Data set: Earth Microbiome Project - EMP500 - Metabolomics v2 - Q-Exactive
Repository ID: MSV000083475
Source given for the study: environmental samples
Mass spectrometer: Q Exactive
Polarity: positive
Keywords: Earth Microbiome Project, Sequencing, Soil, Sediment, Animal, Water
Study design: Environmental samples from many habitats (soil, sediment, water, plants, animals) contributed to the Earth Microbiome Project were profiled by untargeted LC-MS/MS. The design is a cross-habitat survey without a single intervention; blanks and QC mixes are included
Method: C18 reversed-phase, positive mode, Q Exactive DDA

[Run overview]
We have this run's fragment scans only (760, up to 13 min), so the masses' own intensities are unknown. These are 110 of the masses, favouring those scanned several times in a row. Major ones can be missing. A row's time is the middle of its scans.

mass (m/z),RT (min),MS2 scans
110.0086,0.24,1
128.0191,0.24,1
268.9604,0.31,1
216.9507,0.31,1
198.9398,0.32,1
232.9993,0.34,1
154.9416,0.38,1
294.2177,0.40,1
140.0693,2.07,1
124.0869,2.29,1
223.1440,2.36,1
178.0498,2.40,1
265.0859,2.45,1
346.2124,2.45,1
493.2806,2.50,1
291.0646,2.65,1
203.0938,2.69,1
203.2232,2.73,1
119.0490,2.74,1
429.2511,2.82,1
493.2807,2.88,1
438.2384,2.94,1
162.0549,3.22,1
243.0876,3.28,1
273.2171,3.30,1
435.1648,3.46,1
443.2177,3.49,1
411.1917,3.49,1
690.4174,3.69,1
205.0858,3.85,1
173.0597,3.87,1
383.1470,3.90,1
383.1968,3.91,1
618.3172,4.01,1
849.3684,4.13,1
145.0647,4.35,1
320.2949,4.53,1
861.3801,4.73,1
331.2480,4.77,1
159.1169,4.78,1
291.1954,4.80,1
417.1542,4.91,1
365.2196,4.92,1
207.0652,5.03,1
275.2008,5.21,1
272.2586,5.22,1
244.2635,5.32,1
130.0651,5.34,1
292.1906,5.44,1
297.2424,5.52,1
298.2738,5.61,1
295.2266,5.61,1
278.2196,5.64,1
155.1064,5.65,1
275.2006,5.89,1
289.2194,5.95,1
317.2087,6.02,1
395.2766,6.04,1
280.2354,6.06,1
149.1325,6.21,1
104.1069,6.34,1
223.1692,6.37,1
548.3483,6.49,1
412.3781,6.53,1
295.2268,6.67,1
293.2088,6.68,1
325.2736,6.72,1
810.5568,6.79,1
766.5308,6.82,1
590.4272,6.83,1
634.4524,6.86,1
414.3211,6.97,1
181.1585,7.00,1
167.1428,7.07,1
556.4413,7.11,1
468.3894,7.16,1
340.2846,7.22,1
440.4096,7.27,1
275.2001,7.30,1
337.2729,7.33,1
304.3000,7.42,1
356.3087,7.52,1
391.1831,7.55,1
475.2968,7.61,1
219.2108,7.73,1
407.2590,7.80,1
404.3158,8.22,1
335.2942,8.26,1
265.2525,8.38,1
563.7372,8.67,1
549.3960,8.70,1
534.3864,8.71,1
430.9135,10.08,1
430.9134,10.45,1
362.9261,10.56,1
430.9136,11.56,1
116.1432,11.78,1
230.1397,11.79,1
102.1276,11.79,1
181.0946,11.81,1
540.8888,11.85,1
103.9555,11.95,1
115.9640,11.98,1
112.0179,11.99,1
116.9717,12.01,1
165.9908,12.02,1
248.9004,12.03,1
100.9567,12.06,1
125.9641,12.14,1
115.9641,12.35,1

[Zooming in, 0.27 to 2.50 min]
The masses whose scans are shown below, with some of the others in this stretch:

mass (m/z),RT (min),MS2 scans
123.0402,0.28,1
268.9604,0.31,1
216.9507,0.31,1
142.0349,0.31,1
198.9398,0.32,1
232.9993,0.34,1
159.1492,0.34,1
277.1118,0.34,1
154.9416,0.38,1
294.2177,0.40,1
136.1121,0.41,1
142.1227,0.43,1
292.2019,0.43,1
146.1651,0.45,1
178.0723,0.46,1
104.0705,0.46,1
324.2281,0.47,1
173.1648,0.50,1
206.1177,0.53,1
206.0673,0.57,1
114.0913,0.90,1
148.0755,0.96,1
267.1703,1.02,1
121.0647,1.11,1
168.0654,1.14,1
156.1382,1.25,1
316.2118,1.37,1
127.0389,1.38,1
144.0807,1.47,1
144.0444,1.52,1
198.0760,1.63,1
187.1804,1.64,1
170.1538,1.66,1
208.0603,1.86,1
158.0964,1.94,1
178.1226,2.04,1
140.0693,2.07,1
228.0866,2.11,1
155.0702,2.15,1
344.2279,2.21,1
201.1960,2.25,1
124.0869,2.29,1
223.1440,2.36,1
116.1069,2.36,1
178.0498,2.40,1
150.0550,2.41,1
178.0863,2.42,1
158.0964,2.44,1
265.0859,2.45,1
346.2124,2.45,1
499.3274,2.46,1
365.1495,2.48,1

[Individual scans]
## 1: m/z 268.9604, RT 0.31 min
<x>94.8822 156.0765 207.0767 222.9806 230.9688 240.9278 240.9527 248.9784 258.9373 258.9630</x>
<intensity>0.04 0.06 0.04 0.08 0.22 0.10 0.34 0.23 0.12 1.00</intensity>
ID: Likely inorganic or metal-containing ion. Confidence 0.80.

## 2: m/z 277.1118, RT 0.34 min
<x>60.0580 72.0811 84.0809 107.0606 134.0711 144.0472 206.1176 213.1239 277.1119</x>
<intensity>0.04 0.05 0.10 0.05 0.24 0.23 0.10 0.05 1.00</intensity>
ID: By mass alone: 134.0711 C7H8N3+, 107.0606 C6H7N2+, 84.0809 C5H10N+, 72.0811 C4H10N+.

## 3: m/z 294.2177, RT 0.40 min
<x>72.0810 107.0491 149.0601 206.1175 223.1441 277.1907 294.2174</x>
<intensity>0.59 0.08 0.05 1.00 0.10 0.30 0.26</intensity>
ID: C16H28N3O2+; most likely C16H27N3O2 as [M+H]+. No structure assigned. Confidence 0.99.
Chance of each structure for C16H27N3O2 [M+H]+: NCCCCNCCCNC(=O)CCc1ccc(O)cc1 (in silico) (0.19) | NCCCNCCCCNC(=O)CCc1ccc(O)cc1 (in silico) (0.05) | other (0.76)
Assigned peaks: 72.0810 C4H10N+ | 107.0491 C7H7O+ | 149.0601 C9H9O2+ | 206.1175 C12H16NO2+ (C4H12N2 lost) | 223.1441 C12H19N2O2+ (C4H9N lost) | 277.1907 C16H25N2O2+ (NH3 lost) | 294.2174 precursor

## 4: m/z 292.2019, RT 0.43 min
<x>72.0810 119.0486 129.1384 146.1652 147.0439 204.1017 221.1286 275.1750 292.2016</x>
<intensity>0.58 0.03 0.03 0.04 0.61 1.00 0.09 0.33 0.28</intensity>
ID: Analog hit: a known compound | NCCCCNCCCNC(=O)C=Cc1ccccc1 | [M+H]+ | delta +15.9949 | +O. Ion C16H26N3O2+, neutral C16H25N3O2. Reads as an extra oxygen (hydroxylated or oxidized form). The link is tentative.
Assigned peaks: 72.0810 C4H10N+ | 119.0486 C8H7O+ | 147.0439 C9H7O2+ | 204.1017 C12H14NO2+ (C4H12N2 lost) | 221.1286 C12H17N2O2+ (C4H9N lost) | 275.1750 C16H23N2O2+ (NH3 lost) | 292.2016 precursor

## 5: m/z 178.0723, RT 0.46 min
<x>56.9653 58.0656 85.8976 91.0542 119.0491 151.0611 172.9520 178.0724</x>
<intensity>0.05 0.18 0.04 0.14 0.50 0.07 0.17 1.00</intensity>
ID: Composition C7H8N5O+; not identified further. Another ion of the same compound would help confirm this.

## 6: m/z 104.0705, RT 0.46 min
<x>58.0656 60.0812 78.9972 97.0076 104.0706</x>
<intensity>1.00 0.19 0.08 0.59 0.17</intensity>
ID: C4H10NO2+; most likely C4H9NO2 as [M+H]+. No structure assigned. Confidence 0.97.
Chance of each structure for C4H9NO2 [M+H]+: 3-aminoisobutanoic acid, CC(CN)C(=O)O (0.25) | 2-aminobutyric acid, CCC(N)C(=O)O (0.07) | Methyl L-alaninate, COC(=O)C(C)N (0.07) | other (0.61)
Assigned peaks: 58.0656 C3H8N+ (CH2O2 lost) | 60.0812 C3H10N+ (CO2 lost) | 104.0706 precursor

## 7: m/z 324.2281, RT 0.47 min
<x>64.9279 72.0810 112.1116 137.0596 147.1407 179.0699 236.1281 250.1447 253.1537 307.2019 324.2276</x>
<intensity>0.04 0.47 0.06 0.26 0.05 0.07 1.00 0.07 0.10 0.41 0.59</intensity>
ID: C17H30N3O3+; most likely C17H29N3O3 as [M+H]+. No structure assigned. Confidence 0.98. Class: Phenols.
Chance of each structure for C17H29N3O3 [M+H]+: COc1cc(CCC(=O)NCCCNCCCCN)ccc1O (in silico) (0.19) | COc1cc(CCC(=O)NCCCCNCCCN)ccc1O (in silico) (0.03) | other (0.78)
Assigned peaks: 72.0810 C4H10N+ | 112.1116 C7H14N+ | 137.0596 C8H9O2+ | 179.0699 C10H11O3+ | 236.1281 C13H18NO3+ (C4H12N2 lost) | 253.1537 C13H21N2O3+ (C4H9N lost) | 307.2019 C17H27N2O3+ (NH3 lost) | 324.2276 precursor

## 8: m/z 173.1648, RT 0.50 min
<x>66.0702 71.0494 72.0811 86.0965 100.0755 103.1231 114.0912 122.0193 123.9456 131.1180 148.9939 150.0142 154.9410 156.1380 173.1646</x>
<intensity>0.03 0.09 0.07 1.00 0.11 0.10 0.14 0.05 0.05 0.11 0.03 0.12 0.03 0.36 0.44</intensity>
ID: C9H21N2O+; most likely C9H20N2O as [M+H]+. No structure assigned. Confidence 0.96.
Chance of each structure for C9H20N2O [M+H]+: N-(5-aminopentyl)butanamide, CCCC(=O)NCCCCCN (in silico) (0.11) | N-(5-aminopentyl)-2-methylpropanamide, CC(C)C(=O)NCCCCCN (0.05) | other (0.84)
Assigned peaks: 71.0494 C4H7O+ | 72.0811 C4H10N+ | 86.0965 C5H12N+ (C4H9NO lost) | 100.0755 C5H10NO+ (C4H11N lost) | 103.1231 C5H15N2+ (C4H6O lost) | 114.0912 C6H12NO+ (C3H9N lost) | 131.1180 C6H15N2O+ (C3H6 lost) | 156.1380 C9H18NO+ (NH3 lost) | 173.1646 precursor

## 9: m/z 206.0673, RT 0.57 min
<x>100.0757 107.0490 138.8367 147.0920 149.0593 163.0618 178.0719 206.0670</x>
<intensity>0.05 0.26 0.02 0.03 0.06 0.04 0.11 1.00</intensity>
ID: Tentative composition C8H8N5O2+. Another ion of the same compound would help confirm this. Confidence 0.83.
Assigned peaks: 163.0618 C7H7N4O+ (HNCO lost) | 178.0719 C7H8N5O+ (CO lost) | 206.0670 precursor

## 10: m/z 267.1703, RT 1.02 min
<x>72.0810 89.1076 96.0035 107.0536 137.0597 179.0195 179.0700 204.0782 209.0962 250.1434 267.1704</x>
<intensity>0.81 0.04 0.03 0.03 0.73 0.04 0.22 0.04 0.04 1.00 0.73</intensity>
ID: [M+H]+ of C14H22N2O3; best candidate, uncertain: COc1cc(CCC(=O)NCCCCN)ccc1O. Confidence 0.69. Class: Phenols.
Chance of each structure for C14H22N2O3 [M+H]+: COc1cc(CCC(=O)NCCCCN)ccc1O (0.69) | other (0.31)
Assigned peaks: 72.0810 C4H10N+ | 89.1076 C4H13N2+ | 137.0597 C8H9O2+ | 179.0700 C10H11O3+ (C4H12N2 lost) | 250.1434 C14H20NO3+ (NH3 lost) | 267.1704 precursor

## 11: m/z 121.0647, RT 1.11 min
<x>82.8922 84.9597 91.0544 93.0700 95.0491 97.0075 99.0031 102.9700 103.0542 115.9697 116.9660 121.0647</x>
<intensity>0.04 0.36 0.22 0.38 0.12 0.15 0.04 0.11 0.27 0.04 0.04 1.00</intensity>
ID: Composition C8H9O+; not identified further. A better scan would help confirm this. Confidence 0.98.
Assigned peaks: 91.0544 C7H7+ (CH2O lost) | 93.0700 C7H9+ (CO lost) | 95.0491 C6H7O+ (C2H2 lost) | 103.0542 C8H7+ (H2O lost) | 121.0647 precursor

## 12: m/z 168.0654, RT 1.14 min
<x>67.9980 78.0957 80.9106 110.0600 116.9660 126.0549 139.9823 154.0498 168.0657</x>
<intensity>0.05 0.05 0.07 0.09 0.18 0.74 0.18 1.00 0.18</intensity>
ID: C8H10NO3+; most likely C8H9NO3 as [M+H]+. No structure assigned. Confidence 0.95. Class: Pyridines and derivatives.
Chance of each structure for C8H9NO3 [M+H]+: methyl 4-methoxypyridine-2-carboxylate, COC(=O)c1cc(OC)ccn1 (0.16) | methyl 5-methoxypyridine-2-carboxylate, COC(=O)c1ccc(OC)cn1 (0.12) | other (0.72)
Assigned peaks: 110.0600 C6H8NO+ (C2H2O2 lost) | 126.0549 C6H8NO2+ (C2H2O lost) | 154.0498 C7H8NO3+ (CH2 lost) | 168.0657 precursor

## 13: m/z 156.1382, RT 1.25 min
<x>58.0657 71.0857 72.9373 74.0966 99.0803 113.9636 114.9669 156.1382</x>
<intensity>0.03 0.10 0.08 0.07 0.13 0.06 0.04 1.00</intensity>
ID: Tentative composition C9H18NO+. Confidence 0.89.
Chance of each structure for C9H17NO [M+H]+: N-cyclopropylhexanamide, CCCCCC(=O)NC1CC1 (0.09) | N-cyclopropyl-3-methylpentanamide, CCC(C)CC(=O)NC1CC1 (0.03) | other (0.88)
Assigned peaks: 58.0657 C3H8N+ (C6H10O lost) | 71.0857 C5H11+ (C4H7NO lost) | 74.0966 C4H12N+ (C5H6O lost) | 99.0803 C6H11O+ (C3H7N lost) | 156.1382 precursor

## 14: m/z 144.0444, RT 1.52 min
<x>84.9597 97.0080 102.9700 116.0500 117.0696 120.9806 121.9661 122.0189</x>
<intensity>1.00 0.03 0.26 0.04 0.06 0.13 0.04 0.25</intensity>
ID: Tentative composition C9H6NO+. A better scan would help confirm this. Some main peaks are unassigned, so the spectrum may be mixed.

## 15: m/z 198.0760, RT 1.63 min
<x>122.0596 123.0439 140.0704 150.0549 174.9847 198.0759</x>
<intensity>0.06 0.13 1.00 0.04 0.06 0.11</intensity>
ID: C9H12NO4+; most likely C9H11NO4 as [M+H]+. No structure assigned. Confidence 1.00.
Chance of each structure for C9H11NO4 [M+H]+: 2-hydroxy-N-(2-hydroxy-4-methoxyphenyl)acetamide, COc1ccc(NC(=O)CO)c(O)c1 (0.17) | COc1ccc(O)c(NC(=O)CO)c1 (in silico) (0.03) | other (0.80)
Assigned peaks: 122.0596 C7H8NO+ (C2H4O3 lost) | 123.0439 C7H7O2+ (C2H5NO2 lost) | 140.0704 C7H10NO2+ (C2H2O2 lost) | 198.0759 precursor

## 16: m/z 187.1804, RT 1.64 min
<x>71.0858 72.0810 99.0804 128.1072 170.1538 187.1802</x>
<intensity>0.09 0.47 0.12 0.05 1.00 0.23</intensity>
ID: [M+H]+ of putrescine-C6:0 (C10H22N2O); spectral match. CCCCCC(=O)NCCCCN.
Assigned peaks: 71.0858 C5H11+ | 72.0810 C4H10N+ | 99.0804 C6H11O+ (C4H12N2 lost) | 128.1072 C7H14NO+ (C3H9N lost) | 170.1538 C10H20NO+ (NH3 lost) | 187.1802 precursor

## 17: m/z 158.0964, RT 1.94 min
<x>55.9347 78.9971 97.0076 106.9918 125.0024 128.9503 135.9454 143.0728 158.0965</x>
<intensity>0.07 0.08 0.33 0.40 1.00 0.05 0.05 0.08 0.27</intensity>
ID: Composition C11H12N+; not identified further. A better scan would help confirm this. Some main peaks are unassigned, so the spectrum may be mixed.

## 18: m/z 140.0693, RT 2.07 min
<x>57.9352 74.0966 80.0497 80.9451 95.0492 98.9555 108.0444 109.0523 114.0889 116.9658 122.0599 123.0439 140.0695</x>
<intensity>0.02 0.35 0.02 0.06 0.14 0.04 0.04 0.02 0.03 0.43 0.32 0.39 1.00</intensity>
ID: By mass alone: 123.0439 C7H7O2+, 122.0599 C7H8NO+, 108.0444 C6H6NO+, 95.0492 C6H7O+, 80.0497 C5H6N+.

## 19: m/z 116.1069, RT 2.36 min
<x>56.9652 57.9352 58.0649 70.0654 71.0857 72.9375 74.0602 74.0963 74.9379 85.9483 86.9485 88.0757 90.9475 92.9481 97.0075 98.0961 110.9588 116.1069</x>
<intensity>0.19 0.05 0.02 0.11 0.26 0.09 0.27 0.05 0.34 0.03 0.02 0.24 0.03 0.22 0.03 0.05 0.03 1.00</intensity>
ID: Composition C6H14NO+; not identified further. Confidence 1.00.
Assigned peaks: 58.0649 C3H8N+ (C3H6O lost) | 70.0654 C4H8N+ (C2H6O lost) | 71.0857 C5H11+ (CH3NO lost) | 74.0602 C3H8NO+ (C3H6 lost) | 74.0963 C4H12N+ (C2H2O lost) | 88.0757 C4H10NO+ (C2H4 lost) | 98.0961 C6H12N+ (H2O lost) | 116.1069 precursor

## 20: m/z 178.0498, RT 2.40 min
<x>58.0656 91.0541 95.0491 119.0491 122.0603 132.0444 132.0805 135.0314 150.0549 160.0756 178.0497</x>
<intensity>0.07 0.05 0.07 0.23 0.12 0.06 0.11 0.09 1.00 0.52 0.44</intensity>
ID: C9H8NO3+; most likely C9H7NO3 as [M+H]+. No structure assigned. Confidence 0.84.
Assigned peaks: 91.0541 C7H7+ (C2HNO3 lost) | 95.0491 C6H7O+ (C3HNO2 lost) | 119.0491 C8H7O+ (CHNO2 lost) | 122.0603 C7H8NO+ (C2O2 lost) | 132.0444 C8H6NO+ (CH2O2 lost) | 150.0549 C8H8NO2+ (CO lost) | 178.0497 precursor

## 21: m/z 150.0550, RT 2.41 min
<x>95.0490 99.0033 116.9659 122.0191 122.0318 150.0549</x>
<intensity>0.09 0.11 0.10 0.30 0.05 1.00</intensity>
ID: Tentative composition C8H8NO2+.

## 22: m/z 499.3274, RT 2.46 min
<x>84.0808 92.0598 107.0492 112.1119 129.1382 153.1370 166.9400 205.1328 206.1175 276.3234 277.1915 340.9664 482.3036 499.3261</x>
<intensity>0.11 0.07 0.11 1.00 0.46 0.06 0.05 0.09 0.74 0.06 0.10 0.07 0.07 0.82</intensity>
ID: Tentatively O=C(CCc1ccccc1O)NCCCNCCCCNCCCNC(=O)CCc1ccccc1O or a related isomer (C28H42N4O4, [M+H]+). Confidence 0.51.
Chance of each structure for C28H42N4O4 [M+H]+: O=C(CCc1ccccc1O)NCCCNCCCCNCCCNC(=O)CCc1ccccc1O (0.17) | NCCCNCCCCN(CCCNC(=O)CCc1ccc(O)cc1)C(=O)CCc1ccc(O)cc1 (in silico) (0.07) | O=C(CCc1ccc(O)cc1)NCCCNCCCCNCCCNC(=O)CCc1ccc(O)cc1 (0.04) | other (0.72)
Assigned peaks: 84.0808 C5H10N+ | 107.0492 C7H7O+ | 112.1119 C7H14N+ | 129.1382 C7H17N2+ | 205.1328 C12H17N2O+ | 206.1175 C12H16NO2+ | 277.1915 C16H25N2O2+ | 499.3261 precursor

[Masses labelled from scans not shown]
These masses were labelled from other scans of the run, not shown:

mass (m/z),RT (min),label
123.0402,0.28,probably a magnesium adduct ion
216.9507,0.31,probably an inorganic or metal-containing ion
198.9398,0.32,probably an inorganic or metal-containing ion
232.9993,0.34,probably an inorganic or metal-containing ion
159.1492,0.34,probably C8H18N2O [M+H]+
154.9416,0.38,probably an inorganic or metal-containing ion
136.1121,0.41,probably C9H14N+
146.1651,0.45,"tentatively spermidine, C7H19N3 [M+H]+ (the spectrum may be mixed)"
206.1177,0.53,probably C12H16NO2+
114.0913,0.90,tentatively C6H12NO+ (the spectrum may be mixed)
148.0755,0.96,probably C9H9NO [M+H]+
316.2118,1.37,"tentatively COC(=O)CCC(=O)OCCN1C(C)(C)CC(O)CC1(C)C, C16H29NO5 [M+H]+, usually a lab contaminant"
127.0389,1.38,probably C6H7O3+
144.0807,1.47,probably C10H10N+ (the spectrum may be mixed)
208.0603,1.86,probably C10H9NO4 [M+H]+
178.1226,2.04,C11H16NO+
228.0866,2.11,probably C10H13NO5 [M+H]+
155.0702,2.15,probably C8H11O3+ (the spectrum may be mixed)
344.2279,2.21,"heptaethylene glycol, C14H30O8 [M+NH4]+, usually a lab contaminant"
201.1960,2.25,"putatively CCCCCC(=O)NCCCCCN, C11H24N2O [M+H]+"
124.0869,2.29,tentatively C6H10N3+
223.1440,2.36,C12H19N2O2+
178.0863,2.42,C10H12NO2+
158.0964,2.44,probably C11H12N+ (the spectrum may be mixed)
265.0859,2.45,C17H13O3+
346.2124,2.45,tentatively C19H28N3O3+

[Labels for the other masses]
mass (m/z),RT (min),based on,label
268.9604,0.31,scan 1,probably an inorganic or metal-containing ion
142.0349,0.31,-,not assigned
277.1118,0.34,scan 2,not assigned
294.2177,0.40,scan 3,probably C16H27N3O2 [M+H]+
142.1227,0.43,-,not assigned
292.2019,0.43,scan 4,probably C16H25N3O2 [M+H]+
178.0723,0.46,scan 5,probably C7H8N5O+
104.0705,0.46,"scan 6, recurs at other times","probably C4H9NO2 [M+H]+ (perhaps background, or a peak's tail)"
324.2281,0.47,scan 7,probably C17H29N3O3 [M+H]+
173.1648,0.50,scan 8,probably C9H20N2O [M+H]+
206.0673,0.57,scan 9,tentatively C8H8N5O2+
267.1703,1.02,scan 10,"tentatively COc1cc(CCC(=O)NCCCCN)ccc1O, C14H22N2O3 [M+H]+"
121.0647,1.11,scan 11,probably C8H9O+
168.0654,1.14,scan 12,probably C8H9NO3 [M+H]+
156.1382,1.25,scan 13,tentatively C9H18NO+
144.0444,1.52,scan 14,tentatively C9H6NO+ (the spectrum may be mixed)
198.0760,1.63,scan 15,probably C9H11NO4 [M+H]+
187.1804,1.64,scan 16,"putatively putrescine-C6:0, C10H22N2O [M+H]+"
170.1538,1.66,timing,probably [M+H-NH3]+ of the molecule that gives 187.1804 (putatively putrescine-C6:0)
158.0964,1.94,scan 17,probably C11H12N+ (the spectrum may be mixed)
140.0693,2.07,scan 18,not assigned
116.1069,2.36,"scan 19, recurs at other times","C6H14NO+ (perhaps background, or a peak's tail)"
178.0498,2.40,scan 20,probably C9H7NO3 [M+H]+
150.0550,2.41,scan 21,tentatively C8H8NO2+
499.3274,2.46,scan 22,"tentatively O=C(CCc1ccccc1O)NCCCNCCCCNCCCNC(=O)CCc1ccccc1O or an isomer, C28H42N4O4 [M+H]+"
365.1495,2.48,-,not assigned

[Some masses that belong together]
- At 1.64 min, 2 masses probably come from one molecule, putatively putrescine-C6:0 (C10H22N2O): 187.1804 [M+H]+ and 170.1538 [M+H-NH3]+.